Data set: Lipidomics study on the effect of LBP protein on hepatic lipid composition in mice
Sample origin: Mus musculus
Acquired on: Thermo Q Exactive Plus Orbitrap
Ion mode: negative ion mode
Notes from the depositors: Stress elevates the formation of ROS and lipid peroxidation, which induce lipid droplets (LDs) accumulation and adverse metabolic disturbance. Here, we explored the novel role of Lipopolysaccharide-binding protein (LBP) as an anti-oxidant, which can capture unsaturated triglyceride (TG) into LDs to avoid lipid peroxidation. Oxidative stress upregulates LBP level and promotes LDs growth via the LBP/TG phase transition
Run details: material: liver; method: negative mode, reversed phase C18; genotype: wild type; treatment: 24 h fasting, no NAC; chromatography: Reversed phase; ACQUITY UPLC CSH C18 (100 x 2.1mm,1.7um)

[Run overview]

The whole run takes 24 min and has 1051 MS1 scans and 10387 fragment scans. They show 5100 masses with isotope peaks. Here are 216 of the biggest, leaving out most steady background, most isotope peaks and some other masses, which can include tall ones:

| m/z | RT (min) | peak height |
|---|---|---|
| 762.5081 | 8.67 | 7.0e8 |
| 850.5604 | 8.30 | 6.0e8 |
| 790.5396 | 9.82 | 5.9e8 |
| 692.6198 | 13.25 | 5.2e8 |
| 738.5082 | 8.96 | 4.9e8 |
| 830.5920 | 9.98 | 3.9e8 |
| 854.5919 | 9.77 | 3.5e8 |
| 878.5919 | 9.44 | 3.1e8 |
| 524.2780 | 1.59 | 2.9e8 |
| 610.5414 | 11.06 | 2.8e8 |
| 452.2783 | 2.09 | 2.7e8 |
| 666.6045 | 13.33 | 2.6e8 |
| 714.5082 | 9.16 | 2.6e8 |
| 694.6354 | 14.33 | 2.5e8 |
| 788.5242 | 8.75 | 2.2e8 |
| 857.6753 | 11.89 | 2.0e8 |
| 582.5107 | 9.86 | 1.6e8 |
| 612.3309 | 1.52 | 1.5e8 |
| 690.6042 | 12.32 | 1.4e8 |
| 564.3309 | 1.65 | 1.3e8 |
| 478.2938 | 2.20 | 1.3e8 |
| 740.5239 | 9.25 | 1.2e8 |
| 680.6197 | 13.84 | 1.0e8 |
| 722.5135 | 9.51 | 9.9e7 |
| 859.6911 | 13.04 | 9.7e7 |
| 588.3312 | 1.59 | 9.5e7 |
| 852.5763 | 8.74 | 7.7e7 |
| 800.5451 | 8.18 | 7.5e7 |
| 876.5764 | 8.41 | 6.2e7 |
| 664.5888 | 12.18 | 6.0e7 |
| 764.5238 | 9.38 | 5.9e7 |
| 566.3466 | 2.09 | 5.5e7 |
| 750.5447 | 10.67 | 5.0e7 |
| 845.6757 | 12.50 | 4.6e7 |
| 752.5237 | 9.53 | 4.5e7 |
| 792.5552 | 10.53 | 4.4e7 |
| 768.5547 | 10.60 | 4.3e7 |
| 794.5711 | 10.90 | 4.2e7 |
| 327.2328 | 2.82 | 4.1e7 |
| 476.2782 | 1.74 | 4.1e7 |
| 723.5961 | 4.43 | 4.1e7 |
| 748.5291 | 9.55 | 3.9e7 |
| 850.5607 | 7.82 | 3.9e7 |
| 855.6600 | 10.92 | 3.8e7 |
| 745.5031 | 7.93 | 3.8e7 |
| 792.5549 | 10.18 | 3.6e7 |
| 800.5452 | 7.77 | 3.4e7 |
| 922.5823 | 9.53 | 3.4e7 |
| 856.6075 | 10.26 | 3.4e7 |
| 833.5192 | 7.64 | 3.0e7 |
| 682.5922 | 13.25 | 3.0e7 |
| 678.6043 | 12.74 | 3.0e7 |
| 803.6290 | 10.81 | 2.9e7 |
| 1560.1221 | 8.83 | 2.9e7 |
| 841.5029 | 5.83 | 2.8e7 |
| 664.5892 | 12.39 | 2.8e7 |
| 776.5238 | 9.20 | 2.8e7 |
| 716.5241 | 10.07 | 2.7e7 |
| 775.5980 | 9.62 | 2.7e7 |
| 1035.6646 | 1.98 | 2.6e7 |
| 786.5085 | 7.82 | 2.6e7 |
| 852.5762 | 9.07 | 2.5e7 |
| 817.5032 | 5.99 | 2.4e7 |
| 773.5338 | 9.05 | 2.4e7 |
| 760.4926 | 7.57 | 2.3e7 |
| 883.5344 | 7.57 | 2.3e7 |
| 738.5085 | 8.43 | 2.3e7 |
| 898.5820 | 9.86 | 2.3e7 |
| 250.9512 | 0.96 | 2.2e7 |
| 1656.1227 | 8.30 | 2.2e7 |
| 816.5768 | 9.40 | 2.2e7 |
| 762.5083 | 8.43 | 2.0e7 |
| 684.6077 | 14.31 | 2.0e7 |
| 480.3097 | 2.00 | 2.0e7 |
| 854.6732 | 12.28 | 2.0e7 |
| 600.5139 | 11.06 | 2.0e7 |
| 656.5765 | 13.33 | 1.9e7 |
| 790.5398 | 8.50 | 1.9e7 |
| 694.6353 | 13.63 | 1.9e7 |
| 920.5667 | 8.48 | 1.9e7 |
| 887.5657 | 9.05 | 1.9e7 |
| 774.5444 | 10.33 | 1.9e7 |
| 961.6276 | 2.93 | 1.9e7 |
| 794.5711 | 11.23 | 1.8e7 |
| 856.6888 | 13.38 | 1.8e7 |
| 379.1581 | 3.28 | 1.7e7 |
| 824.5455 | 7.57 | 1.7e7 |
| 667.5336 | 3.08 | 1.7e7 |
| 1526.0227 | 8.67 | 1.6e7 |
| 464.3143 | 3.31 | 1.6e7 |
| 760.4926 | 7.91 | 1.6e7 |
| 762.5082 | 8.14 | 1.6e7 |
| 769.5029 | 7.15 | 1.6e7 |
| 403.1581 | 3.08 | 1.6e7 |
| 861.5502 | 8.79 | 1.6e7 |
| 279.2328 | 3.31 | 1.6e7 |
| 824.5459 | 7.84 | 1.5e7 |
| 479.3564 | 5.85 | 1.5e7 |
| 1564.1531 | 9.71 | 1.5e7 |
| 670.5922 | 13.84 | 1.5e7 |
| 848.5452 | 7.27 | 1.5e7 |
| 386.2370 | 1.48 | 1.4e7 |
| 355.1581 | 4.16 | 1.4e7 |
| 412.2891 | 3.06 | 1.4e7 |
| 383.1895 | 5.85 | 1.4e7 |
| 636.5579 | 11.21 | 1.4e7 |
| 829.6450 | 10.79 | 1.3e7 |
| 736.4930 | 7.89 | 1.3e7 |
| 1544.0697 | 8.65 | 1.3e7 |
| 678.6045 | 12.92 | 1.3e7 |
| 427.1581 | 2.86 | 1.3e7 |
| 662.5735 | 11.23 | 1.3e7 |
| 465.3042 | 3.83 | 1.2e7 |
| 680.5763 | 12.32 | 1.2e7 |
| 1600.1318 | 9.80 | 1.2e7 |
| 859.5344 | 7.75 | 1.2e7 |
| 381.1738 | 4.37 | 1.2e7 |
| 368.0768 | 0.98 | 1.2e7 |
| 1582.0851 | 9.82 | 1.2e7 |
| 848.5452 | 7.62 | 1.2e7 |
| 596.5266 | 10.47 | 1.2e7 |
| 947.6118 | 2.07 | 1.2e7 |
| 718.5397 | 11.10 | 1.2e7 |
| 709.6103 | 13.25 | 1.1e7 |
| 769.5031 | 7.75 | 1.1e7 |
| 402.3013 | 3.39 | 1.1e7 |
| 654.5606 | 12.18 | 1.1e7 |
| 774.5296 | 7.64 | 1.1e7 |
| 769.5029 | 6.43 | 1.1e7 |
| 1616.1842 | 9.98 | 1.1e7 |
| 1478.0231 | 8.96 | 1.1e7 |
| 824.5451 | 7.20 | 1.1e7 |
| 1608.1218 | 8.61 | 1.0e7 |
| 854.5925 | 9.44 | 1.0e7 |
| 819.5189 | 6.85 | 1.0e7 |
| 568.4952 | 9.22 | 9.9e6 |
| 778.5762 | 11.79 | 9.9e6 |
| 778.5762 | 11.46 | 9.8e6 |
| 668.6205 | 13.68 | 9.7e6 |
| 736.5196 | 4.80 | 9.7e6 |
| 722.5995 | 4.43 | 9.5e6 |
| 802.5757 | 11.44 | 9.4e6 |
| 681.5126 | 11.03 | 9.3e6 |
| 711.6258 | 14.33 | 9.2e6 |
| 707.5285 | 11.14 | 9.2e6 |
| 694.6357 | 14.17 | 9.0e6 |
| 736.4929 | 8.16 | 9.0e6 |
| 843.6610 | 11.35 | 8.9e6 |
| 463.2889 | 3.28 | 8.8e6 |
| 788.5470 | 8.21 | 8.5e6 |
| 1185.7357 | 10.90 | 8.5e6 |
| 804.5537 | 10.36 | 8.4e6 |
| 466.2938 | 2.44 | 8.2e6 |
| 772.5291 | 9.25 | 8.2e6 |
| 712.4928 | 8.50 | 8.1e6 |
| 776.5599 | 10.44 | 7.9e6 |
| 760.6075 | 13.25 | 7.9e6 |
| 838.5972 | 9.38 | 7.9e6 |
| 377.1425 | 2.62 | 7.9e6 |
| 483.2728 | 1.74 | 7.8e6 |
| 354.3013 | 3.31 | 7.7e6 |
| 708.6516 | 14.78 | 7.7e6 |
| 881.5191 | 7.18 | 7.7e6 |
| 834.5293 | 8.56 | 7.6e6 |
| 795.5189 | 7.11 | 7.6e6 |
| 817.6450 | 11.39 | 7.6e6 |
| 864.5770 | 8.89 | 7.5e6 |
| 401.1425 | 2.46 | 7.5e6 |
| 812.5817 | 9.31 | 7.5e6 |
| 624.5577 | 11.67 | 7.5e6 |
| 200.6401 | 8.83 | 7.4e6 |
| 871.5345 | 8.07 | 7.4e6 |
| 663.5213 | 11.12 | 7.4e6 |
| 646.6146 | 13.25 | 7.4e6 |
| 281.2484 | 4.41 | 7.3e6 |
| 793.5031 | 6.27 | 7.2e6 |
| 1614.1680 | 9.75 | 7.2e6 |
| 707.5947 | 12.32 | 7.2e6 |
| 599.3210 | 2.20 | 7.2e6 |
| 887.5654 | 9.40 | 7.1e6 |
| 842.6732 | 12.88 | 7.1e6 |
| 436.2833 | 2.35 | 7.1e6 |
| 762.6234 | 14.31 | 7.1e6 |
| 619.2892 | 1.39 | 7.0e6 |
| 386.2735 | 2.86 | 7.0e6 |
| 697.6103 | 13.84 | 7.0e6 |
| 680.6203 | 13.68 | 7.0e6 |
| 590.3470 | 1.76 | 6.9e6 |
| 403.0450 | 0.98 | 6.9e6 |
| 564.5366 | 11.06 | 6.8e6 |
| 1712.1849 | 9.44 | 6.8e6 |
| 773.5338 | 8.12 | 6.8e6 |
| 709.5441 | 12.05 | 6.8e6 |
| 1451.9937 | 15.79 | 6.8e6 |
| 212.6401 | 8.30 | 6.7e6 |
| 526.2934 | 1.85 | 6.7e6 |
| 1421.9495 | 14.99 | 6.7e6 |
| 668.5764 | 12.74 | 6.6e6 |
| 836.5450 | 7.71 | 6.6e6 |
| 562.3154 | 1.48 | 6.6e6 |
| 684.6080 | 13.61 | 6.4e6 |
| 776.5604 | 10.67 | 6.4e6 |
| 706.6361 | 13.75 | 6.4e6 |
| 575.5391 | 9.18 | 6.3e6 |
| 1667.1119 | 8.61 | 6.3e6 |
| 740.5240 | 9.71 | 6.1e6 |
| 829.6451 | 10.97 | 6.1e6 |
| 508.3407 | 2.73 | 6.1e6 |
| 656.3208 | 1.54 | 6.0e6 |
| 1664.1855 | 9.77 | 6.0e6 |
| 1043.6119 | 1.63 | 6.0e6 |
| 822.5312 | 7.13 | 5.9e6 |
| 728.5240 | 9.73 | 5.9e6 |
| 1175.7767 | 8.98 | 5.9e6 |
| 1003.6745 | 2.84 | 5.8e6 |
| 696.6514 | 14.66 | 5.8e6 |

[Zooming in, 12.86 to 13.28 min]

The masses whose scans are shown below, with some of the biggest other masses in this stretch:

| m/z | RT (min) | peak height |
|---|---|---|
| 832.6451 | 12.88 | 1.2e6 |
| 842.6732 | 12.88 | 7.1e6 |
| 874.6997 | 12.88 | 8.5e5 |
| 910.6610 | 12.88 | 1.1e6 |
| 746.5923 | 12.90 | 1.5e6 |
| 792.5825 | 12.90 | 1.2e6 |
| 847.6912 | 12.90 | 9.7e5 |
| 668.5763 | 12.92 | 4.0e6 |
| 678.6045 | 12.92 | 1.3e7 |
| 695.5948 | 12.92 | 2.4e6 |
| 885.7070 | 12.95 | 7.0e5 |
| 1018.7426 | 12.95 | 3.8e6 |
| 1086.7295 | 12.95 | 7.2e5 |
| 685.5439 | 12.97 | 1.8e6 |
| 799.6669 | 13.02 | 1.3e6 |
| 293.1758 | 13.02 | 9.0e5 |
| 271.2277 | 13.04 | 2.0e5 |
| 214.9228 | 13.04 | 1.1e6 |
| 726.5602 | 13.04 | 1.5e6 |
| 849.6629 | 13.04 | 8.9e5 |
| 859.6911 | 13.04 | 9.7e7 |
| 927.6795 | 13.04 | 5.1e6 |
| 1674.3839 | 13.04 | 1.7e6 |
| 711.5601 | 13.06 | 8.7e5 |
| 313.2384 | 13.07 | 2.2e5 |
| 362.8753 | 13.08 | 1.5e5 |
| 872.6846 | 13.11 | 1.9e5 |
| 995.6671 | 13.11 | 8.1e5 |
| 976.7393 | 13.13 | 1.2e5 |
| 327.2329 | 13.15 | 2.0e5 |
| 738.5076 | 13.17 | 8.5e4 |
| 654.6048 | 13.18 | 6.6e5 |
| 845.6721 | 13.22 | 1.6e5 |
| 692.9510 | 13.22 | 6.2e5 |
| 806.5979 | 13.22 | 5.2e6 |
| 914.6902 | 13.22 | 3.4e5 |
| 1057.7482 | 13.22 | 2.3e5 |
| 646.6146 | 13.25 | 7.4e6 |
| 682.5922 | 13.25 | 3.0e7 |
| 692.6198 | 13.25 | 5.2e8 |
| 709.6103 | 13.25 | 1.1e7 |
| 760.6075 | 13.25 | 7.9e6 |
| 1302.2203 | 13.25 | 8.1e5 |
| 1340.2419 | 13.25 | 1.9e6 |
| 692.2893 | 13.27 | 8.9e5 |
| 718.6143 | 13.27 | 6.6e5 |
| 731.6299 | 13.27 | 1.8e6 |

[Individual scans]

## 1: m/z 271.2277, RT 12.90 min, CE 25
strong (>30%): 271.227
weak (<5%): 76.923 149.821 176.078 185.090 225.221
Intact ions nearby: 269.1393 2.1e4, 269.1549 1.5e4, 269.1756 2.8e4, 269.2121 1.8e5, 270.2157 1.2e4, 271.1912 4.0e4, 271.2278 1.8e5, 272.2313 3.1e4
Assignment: Ion formula probably C16H31O3-.

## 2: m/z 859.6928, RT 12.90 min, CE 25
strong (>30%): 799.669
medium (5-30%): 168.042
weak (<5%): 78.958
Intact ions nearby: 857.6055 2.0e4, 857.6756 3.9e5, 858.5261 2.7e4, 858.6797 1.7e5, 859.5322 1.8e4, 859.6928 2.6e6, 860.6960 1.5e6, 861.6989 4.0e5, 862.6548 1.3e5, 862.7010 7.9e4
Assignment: C48H96N2O8P-; most likely C47H95N2O6P as [M+HCOO]-. No structure assigned. (p = 0.90).
Assigned peaks:
799.669 = C46H92N2O6P- (loss of C2H4O2)
168.042 = C4H11NO4P-

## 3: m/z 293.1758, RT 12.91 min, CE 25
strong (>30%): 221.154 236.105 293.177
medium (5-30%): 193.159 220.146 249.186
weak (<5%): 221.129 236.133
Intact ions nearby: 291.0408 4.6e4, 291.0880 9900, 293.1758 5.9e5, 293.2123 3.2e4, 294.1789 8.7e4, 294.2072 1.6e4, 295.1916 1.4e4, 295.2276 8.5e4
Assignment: The ion is C17H25O4-. (p = 1.00).
Assigned peaks:
293.177 = C17H25O4- (precursor)
249.186 = C16H25O2- (loss of CO2)
236.105 = C13H16O4-•
221.154 = C14H21O2- (loss of C3H4O2)
220.146 = C14H20O2-•
193.159 = C13H21O- (loss of C4H4O3)

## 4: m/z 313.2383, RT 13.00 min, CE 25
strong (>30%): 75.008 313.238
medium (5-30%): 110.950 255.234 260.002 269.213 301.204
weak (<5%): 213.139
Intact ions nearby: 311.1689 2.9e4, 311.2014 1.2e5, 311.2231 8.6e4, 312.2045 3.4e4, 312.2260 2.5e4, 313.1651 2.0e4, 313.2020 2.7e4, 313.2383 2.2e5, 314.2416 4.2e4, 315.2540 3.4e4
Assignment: C18H33O4-; most likely C18H34O4 as [M-H]-. No structure assigned.

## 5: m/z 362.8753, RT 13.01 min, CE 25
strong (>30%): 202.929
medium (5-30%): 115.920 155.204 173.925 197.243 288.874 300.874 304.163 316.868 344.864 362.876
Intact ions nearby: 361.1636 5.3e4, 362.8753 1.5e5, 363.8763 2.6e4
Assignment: Reads as inorganic or metal-containing ion. (p = 0.80)

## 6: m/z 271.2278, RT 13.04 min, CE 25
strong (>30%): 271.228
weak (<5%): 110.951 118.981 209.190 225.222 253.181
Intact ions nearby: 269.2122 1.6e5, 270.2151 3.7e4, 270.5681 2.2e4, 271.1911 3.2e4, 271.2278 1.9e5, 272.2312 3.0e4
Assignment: The ion is C16H31O3-.

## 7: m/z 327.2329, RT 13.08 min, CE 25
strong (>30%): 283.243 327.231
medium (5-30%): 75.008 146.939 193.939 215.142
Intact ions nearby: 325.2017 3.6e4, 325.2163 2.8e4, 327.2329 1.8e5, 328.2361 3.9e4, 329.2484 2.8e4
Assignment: Neutral losses: CO2 to 283.243. Formula candidates: C22H31O2-, score 0.29.

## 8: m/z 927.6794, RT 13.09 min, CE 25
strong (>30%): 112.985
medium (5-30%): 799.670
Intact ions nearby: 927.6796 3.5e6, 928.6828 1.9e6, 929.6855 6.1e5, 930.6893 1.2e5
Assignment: Elutes with scan 2, and the two masses fit one molecule, C47H95N2O6P, as [M+HCOO]- there and [M+HCOO+HCOONa]- here. The ion is then C49H97N2NaO10P-.
Assigned peaks:
799.670 = C46H92N2O6P- (loss of C3H5NaO4)
112.985 = C2H2NaO4-

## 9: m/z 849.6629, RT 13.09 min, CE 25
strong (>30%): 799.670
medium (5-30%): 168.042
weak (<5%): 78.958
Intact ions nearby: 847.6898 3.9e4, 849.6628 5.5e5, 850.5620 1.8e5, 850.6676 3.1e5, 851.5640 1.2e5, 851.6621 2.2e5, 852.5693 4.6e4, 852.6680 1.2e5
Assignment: Appears at about the same time as scan 2, and the two masses fit one molecule, C47H95N2O6P, as [M+HCOO]- there and [M+Cl]- here. So this ion is probably C47H95ClN2O6P-.

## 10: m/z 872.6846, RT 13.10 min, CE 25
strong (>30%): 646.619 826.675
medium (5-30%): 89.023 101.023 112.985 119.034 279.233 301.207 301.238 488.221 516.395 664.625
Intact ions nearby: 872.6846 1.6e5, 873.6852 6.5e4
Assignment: The ion is C49H94NO11-. This scan alone may not settle the call. (p = 0.96).
Assigned peaks:
826.675 = C48H92NO9- (loss of CH2O2)
664.625 = C42H82NO4-
301.238 = C17H33O4-
279.233 = C18H31O2-
119.034 = C4H7O4-

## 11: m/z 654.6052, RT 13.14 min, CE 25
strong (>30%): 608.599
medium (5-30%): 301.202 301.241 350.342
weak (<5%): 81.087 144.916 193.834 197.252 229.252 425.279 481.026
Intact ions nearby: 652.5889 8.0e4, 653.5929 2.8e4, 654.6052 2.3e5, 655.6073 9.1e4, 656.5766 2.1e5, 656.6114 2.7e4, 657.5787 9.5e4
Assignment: The ion is C40H80NO5-. (p = 1.00). Likely class: Sphingolipids.
Assigned peaks:
608.599 = C39H78NO3- (loss of CH2O2)
350.342 = C23H44NO-
301.202 = C16H29O5-

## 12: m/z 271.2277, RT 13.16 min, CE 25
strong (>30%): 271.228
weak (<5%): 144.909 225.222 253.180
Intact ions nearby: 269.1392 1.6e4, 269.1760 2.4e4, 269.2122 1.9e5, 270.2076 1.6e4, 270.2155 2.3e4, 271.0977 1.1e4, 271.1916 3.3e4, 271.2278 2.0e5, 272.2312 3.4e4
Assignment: The ion is C16H31O3-.

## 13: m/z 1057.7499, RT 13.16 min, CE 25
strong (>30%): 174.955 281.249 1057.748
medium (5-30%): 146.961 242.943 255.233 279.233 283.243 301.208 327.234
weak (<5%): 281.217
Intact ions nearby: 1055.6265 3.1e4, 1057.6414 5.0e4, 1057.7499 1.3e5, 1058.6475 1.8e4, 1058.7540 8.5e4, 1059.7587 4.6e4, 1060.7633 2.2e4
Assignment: C62H106O11P-; most likely C62H107O11P as [M-H]-. No structure assigned. (p = 0.89). Likely class: Glycerophospholipids.
Possible structures for C62H107O11P [M-H]- (probability):
0.23 CCC=CCC=CCC=CCC=CCC=CCC=CCCC(=O)OC(COC(=O)CCCCCCCC=CCCCCCCCC)COP(=O)(O)OCC(CO)OC(=O)CCCCCCCCCCCCCCC
0.19 CCC=CCC=CCC=CCC=CCC=CCC=CCCC(=O)OC(COC(=O)CCCCCCCCCCCCCCC)COP(=O)(O)OCC(CO)OC(=O)CCCCCCCC=CCCCCCCCC
0.05 CCC=CCC=CCC=CCC=CCC=CCC=CCCC(=O)OCC(COP(=O)(O)OCC(CO)OC(=O)CCCCCCCCCCCCCCC)OC(=O)CCCCCCCC=CCCCCCCCC
0.53 something else
Assigned peaks:
1057.748 = C62H106O11P- (precursor)
327.234 = C22H31O2-
283.243 = C21H31-
281.249 = C18H33O2-
279.233 = C18H31O2-
255.233 = C16H31O2-

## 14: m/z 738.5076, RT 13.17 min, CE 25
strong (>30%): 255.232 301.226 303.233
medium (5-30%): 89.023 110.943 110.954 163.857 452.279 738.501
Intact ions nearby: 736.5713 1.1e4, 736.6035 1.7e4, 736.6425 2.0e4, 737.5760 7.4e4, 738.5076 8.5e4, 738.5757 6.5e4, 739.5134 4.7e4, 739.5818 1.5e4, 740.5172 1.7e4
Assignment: C41H73NO8P-; most likely C41H74NO8P as [M-H]-. No structure assigned. (p = 0.98). Likely class: Glycerophospholipids.
Assigned peaks:
738.501 = C41H73NO8P- (precursor)
452.279 = C21H43NO7P-
303.233 = C20H31O2-
255.232 = C16H31O2-

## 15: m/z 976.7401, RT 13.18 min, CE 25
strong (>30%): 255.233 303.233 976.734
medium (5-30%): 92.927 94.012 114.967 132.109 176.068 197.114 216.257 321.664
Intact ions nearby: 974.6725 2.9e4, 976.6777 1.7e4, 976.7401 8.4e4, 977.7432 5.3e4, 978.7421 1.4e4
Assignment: Ion formula probably C57H103NO9P-. This scan alone may not settle the call. (p = 0.70).
Possible structures for C57H104NO9P [M-H]- (probability):
0.06 CCC=CCC=CCC=CCC=CCCCCCCC(=O)OC(COC(=O)CCCCCCCCCCCCCCC)COP(=O)(O)OCCNC(=O)CCCCCCCCCCCCCCC
0.03 CCC=CCC=CCC=CCC=CCCCCCCC(=O)OCC(COP(=O)(O)OCCNC(=O)CCCCCCCCC)OC(=O)CCCCCCCCCCCCCCCCCCCCC
0.03 CCC=CCC=CCC=CCC=CCCCCCCC(=O)OCC(COP(=O)(O)OCCNC(=O)CCCCCCC)OC(=O)CCCCCCCCCCCCCCCCCCCCCCC
0.03 CCC=CCC=CCC=CCC=CCCCCCCC(=O)OCC(COP(=O)(O)OCCNC(=O)CCCCC)OC(=O)CCCCCCCCCCCCCCCCCCCCCCCCC
0.03 CCC=CCC=CCC=CCC=CCCCCCCC(=O)OCC(COP(=O)(O)OCCNC(=O)CCCCCCCCCCC)OC(=O)CCCCCCCCCCCCCCCCCCC
0.82 something else
Assigned peaks:
976.734 = C57H103NO9P- (precursor)
303.233 = C20H31O2-
255.233 = C16H31O2-

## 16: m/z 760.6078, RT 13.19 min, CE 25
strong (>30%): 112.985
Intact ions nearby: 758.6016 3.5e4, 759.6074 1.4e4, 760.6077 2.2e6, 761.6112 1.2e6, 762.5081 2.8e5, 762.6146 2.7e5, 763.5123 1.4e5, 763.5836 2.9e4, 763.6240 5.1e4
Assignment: The ion is C44H83NNaO7-. Another ion of the same compound would help confirm this.

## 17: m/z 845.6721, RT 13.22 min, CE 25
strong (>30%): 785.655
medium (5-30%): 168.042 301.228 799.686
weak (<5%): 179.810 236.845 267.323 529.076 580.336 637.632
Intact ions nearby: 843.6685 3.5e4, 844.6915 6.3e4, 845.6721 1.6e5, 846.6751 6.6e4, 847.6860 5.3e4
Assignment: The ion is C47H94N2O8P-. (p = 0.91). Likely class: Sphingolipids.
Assigned peaks:
785.655 = C45H90N2O6P- (loss of C2H4O2)
301.228 = C19H29N2O-

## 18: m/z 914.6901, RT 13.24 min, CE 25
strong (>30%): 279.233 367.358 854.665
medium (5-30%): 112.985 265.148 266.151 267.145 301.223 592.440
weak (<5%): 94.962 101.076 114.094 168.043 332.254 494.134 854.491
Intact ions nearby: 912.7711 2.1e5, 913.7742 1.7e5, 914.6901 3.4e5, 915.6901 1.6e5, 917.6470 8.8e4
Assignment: C51H97NO10P-; most likely C50H96NO8P as [M+HCOO]-. No structure assigned. (p = 0.97). Likely class: Glycerophospholipids.
Assigned peaks:
854.665 = C49H93NO8P- (loss of C2H4O2)
367.358 = C24H47O2-
279.233 = C18H31O2-
267.145 = C11H23O7-

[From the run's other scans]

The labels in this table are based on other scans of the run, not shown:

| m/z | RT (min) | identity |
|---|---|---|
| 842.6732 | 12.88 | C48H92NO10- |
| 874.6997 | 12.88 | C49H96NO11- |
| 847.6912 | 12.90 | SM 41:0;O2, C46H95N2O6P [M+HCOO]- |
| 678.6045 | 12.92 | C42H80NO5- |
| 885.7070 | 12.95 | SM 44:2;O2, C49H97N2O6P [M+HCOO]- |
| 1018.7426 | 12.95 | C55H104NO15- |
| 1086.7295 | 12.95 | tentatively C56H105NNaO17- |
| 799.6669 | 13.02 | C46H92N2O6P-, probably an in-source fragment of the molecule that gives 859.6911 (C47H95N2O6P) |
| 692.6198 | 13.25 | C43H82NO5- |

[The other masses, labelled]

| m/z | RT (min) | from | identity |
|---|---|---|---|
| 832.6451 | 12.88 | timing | probably [M+Cl]- of the molecule that gives 842.6732 (C47H91NO8) |
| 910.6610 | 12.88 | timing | probably [M+HCOO+HCOONa]- of the molecule that gives 842.6732 (C47H91NO8) |
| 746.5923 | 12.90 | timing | probably [M+HCOO+HCOONa]- of the molecule that gives 678.6045 (C41H79NO3) |
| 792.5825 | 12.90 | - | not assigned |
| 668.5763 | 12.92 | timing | probably [M+Cl]- of the molecule that gives 678.6045 (C41H79NO3) |
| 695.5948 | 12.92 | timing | probably [M+NO3]- of the molecule that gives 678.6045 (C41H79NO3) |
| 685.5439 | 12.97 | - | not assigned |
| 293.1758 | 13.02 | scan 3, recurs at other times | C17H25O4- (perhaps background, or a peak's tail) |
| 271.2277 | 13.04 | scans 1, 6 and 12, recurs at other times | tentatively C16H31O3- (perhaps background, or a peak's tail) |
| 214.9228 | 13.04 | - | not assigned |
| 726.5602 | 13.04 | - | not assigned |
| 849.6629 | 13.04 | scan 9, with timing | probably [M+Cl]- of the molecule that gives 859.6911 (C47H95N2O6P) |
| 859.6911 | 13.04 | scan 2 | probably C47H95N2O6P [M+HCOO]- |
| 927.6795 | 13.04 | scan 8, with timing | probably [M+HCOO+HCOONa]- of the molecule that gives 859.6911 (C47H95N2O6P) |
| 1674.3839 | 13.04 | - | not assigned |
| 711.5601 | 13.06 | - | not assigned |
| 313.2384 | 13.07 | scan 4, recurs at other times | probably C18H34O4 [M-H]- (perhaps background, or a peak's tail) |
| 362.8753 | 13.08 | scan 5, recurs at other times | probably an inorganic or metal-containing ion (perhaps background, or a peak's tail) |
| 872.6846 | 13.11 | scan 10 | probably C49H94NO11- |
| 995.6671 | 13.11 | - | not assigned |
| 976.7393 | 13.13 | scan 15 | tentatively C57H103NO9P- |
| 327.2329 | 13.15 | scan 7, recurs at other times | not assigned (perhaps background, or a peak's tail) |
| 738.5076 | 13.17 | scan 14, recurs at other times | probably C41H74NO8P [M-H]- (perhaps background, or a peak's tail) |
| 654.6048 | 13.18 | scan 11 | C40H80NO5- |
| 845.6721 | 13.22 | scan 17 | C47H94N2O8P- |
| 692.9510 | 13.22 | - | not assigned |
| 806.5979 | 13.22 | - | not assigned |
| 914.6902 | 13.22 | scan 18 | probably C50H96NO8P [M+HCOO]- |
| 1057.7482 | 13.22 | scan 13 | probably C62H107O11P [M-H]- |
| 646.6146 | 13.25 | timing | probably [M-H]- of the molecule that gives 692.6198 (C42H81NO3) |
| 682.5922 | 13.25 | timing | probably [M+Cl]- of the molecule that gives 692.6198 (C42H81NO3) |
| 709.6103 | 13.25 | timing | probably [M+NO3]- of the molecule that gives 692.6198 (C42H81NO3) |
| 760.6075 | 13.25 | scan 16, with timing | probably [M+HCOO+HCOONa]- of the molecule that gives 692.6198 (C42H81NO3) |
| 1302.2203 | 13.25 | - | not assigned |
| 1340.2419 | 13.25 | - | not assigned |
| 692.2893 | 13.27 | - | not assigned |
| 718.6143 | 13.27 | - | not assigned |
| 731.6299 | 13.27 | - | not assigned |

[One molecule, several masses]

- At 12.88 min, 3 masses probably come from one molecule, C47H91NO8: 842.6732 [M+HCOO]-, 832.6451 [M+Cl]- and 910.6610 [M+HCOO+HCOONa]-.
- At 12.92 min, 4 masses probably come from one molecule, C41H79NO3: 678.6045 [M+HCOO]-, 668.5763 [M+Cl]-, 695.5948 [M+NO3]- and 746.5923 [M+HCOO+HCOONa]-.
- At 13.04 min, 4 masses probably come from one molecule, C47H95N2O6P: 859.6911 [M+HCOO]-, 849.6629 [M+Cl]-, 927.6795 [M+HCOO+HCOONa]- and 799.6669 fragment.
- At 13.25 min, 5 masses probably come from one molecule, C42H81NO3: 692.6198 [M+HCOO]-, 646.6146 [M-H]-, 682.5922 [M+Cl]-, 709.6103 [M+NO3]- and 760.6075 [M+HCOO+HCOONa]-.